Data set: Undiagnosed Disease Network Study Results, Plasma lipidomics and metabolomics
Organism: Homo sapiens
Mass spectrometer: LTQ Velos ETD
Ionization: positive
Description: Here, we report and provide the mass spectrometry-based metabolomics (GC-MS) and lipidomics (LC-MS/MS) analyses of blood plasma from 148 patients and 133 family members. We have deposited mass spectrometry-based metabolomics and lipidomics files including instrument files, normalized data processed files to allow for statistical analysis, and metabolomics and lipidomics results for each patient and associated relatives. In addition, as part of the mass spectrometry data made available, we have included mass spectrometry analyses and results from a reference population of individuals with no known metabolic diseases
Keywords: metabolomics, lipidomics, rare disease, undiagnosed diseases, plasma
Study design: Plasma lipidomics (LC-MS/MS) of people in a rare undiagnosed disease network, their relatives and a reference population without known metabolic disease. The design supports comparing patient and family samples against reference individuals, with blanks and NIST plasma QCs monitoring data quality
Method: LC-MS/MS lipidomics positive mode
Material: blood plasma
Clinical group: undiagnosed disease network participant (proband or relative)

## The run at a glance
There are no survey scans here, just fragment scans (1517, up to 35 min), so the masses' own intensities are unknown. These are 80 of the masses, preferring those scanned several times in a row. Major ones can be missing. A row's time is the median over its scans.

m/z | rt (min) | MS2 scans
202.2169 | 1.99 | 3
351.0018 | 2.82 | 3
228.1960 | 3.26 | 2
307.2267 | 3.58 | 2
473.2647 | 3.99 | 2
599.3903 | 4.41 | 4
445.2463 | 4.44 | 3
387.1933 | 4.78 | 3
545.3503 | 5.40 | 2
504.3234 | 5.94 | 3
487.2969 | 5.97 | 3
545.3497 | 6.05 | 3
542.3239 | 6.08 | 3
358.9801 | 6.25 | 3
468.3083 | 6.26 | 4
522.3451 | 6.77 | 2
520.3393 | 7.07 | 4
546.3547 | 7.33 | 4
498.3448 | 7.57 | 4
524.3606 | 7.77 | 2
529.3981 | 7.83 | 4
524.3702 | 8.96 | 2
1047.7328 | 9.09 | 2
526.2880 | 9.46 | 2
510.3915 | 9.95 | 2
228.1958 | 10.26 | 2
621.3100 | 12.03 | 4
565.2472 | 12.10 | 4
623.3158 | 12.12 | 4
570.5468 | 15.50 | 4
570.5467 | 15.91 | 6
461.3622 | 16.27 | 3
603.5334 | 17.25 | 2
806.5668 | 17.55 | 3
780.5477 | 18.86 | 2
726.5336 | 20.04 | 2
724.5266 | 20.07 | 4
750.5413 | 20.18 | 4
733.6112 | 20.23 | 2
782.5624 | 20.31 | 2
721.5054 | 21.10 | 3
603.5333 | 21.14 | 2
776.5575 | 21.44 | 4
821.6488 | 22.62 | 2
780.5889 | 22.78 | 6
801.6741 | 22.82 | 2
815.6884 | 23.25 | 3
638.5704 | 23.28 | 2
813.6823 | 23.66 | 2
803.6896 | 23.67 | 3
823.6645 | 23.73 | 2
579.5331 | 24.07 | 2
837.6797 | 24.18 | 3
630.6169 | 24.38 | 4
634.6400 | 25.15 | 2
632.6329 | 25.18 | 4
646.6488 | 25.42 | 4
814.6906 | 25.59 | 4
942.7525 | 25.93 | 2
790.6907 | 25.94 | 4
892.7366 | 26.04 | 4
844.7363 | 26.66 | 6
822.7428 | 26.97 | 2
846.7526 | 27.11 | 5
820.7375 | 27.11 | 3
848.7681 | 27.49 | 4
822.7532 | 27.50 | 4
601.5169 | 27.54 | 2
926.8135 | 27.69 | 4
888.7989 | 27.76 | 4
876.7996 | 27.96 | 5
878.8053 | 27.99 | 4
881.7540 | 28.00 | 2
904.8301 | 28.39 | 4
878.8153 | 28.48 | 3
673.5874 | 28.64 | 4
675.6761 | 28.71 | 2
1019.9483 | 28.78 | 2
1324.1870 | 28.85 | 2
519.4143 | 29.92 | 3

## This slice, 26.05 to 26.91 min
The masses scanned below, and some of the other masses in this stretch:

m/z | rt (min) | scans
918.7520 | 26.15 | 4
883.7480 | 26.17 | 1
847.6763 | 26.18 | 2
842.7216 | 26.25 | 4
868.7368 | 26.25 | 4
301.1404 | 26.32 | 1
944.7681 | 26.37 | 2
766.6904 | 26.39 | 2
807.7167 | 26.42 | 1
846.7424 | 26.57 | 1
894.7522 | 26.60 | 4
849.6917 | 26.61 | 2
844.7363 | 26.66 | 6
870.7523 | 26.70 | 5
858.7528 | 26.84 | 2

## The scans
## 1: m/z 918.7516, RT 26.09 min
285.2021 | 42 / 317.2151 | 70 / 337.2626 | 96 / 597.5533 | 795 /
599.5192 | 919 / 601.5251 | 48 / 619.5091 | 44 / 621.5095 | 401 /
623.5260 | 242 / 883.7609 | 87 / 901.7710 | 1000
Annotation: Best ion formula, uncertain: C59H100NO6+.

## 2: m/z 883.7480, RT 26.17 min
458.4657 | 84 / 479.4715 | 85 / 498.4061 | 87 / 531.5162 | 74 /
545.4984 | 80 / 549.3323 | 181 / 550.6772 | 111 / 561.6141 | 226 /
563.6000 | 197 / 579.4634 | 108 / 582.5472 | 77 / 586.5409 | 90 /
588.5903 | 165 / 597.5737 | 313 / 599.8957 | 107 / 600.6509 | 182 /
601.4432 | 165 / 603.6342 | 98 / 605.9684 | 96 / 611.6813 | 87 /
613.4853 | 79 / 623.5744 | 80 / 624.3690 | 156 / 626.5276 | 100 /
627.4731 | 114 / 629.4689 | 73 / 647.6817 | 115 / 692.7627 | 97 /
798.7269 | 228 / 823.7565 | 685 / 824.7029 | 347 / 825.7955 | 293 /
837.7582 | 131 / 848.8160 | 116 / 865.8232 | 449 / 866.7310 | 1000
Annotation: Ion formula C55H99N2O6+; adduct and structure open. Another ion of the same compound would help confirm this.

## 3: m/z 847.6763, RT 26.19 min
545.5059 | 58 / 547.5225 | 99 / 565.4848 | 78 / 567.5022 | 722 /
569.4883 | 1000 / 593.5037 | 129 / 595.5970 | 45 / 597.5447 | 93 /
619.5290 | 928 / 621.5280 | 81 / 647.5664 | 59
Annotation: Ion formula C53H92NaO6+; adduct and structure open. This scan alone may not settle the call.

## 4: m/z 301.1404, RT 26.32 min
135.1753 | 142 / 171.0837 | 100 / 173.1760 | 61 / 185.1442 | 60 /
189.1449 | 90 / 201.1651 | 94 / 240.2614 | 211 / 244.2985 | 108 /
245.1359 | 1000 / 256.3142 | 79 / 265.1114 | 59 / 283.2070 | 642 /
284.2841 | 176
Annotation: Ion formula C16H22NaO4+; adduct and structure open. Another ion of the same compound would help confirm this.

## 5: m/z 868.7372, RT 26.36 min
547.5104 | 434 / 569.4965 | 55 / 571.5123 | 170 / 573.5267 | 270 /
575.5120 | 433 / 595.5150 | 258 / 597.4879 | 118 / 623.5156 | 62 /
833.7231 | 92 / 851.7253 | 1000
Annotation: Best ion formula, uncertain: C55H98NO6+. Confidence 0.90.
Peak formulas, by exact mass:
547.5104 = C36H67O3+
573.5267 = C38H69O3+
597.4879 = C39H65O4+

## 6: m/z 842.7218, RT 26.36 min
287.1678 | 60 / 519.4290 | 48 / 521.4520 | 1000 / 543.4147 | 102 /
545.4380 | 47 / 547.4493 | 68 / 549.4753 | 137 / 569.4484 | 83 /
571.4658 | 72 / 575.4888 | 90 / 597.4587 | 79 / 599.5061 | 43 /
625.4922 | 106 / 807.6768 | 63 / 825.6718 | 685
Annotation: Ion formula C53H96NO6+; adduct and structure open. This scan alone may not settle the call.

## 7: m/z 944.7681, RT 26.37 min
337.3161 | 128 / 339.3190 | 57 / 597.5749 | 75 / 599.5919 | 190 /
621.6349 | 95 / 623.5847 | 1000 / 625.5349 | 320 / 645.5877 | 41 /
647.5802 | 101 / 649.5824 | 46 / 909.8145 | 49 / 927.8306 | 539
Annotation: Best ion formula, uncertain: C61H102NO6+. Confidence 0.85. Likely class: Glycerolipids.
Peak formulas, by exact mass:
621.6349 = C45H81+
625.5349 = C45H69O+

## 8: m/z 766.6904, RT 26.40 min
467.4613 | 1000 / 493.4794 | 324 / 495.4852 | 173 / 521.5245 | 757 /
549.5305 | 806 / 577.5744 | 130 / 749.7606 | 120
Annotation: Best ion formula, uncertain: C47H92NO6+. This scan alone may not settle the call.

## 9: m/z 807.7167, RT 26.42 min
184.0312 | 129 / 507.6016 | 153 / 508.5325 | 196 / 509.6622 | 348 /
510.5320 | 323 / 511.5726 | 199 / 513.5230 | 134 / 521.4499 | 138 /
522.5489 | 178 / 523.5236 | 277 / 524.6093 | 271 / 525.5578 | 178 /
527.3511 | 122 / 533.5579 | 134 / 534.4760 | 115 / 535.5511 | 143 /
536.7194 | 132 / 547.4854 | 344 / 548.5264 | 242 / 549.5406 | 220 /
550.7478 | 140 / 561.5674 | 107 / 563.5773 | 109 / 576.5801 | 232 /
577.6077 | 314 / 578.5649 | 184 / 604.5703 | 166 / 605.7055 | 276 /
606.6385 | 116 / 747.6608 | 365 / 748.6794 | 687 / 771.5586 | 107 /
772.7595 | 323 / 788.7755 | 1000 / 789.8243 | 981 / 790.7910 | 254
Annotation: Best ion formula, uncertain: C49H95N2O6+. Another ion of the same compound would help confirm this.

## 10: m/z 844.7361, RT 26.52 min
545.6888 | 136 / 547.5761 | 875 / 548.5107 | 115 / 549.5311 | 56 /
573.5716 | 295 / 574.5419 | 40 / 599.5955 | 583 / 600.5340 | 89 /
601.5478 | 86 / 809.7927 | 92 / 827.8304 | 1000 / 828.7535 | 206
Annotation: Best ion formula, uncertain: C53H98NO6+.

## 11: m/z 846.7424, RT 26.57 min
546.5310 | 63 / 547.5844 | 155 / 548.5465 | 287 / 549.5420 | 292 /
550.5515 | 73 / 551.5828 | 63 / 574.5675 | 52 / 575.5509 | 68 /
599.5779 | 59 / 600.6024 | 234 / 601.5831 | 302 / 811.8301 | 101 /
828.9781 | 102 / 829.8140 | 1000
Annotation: Best ion formula, uncertain: C53H98NO6+. The selected precursor is its M+2 isotope peak.

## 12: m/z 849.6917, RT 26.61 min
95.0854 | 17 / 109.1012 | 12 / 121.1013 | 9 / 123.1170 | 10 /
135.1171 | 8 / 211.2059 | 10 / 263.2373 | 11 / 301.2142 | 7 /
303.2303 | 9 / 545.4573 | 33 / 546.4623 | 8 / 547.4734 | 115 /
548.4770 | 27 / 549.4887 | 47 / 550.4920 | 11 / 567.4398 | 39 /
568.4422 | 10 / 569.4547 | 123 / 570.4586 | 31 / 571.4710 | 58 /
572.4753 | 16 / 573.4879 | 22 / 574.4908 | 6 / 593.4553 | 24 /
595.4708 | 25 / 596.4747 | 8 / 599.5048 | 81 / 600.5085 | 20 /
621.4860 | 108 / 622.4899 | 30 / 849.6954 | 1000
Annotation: Best ion formula, uncertain: C53H94NaO6+.
Peak formulas, by exact mass:
95.0854 = C7H11+
109.1012 = C8H13+
121.1013 = C9H13+
123.1170 = C9H15+
135.1171 = C10H15+
211.2059 = C14H27O+
263.2373 = C18H31O+
301.2142 = C18H30NaO2+
303.2303 = C18H32NaO2+
545.4573 = C35H61O4+
547.4734 = C35H63O4+
549.4887 = C35H65O4+
593.4553 = C37H62NaO4+
599.5048 = C39H67O4+
621.4860 = C39H66NaO4+
849.6954 = C53H94NaO6+ precursor

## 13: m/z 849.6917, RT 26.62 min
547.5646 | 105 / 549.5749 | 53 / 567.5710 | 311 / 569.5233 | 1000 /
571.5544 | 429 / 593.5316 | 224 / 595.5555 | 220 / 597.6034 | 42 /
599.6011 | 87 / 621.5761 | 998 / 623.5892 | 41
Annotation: Ion formula C53H94NaO6+; adduct and structure open. This scan alone may not settle the call.

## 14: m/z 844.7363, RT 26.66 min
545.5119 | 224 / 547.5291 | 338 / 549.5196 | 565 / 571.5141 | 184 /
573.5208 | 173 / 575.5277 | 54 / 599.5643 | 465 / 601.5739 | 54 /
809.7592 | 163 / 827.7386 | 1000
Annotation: Ion formula C53H98NO6+; adduct and structure open. This scan alone may not settle the call.

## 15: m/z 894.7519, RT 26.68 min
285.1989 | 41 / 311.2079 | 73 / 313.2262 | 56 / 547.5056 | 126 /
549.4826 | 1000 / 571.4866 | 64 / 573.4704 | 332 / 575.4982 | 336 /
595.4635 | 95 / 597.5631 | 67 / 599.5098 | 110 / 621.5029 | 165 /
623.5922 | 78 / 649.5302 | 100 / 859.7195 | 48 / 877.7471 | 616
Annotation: Best ion formula, uncertain: C57H100NO6+.

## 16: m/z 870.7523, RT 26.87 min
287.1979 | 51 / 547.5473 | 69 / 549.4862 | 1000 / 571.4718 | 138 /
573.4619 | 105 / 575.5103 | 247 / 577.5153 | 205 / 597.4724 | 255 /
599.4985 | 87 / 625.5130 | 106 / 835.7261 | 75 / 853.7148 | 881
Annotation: Ion formula C55H100NO6+; adduct and structure open.

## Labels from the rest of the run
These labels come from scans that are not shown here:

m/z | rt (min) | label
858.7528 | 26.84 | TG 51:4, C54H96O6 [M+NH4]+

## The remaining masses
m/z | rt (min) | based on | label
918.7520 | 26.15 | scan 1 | tentatively C59H100NO6+
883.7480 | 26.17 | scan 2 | probably C55H99N2O6+
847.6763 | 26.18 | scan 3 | probably C53H92NaO6+
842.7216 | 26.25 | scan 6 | probably C53H96NO6+
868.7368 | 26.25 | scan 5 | tentatively C55H98NO6+
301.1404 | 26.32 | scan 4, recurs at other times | probably C16H22NaO4+ (perhaps background, or a peak's tail)
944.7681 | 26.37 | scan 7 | tentatively C61H102NO6+
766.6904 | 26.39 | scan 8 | tentatively C47H92NO6+
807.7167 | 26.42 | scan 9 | tentatively C49H95N2O6+
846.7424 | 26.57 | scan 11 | perhaps an isotope peak of C53H98NO6+
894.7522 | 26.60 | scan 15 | tentatively C57H100NO6+
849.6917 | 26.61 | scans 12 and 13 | tentatively C53H94NaO6+
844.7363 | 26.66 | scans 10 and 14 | tentatively C53H98NO6+
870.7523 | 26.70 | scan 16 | probably C55H100NO6+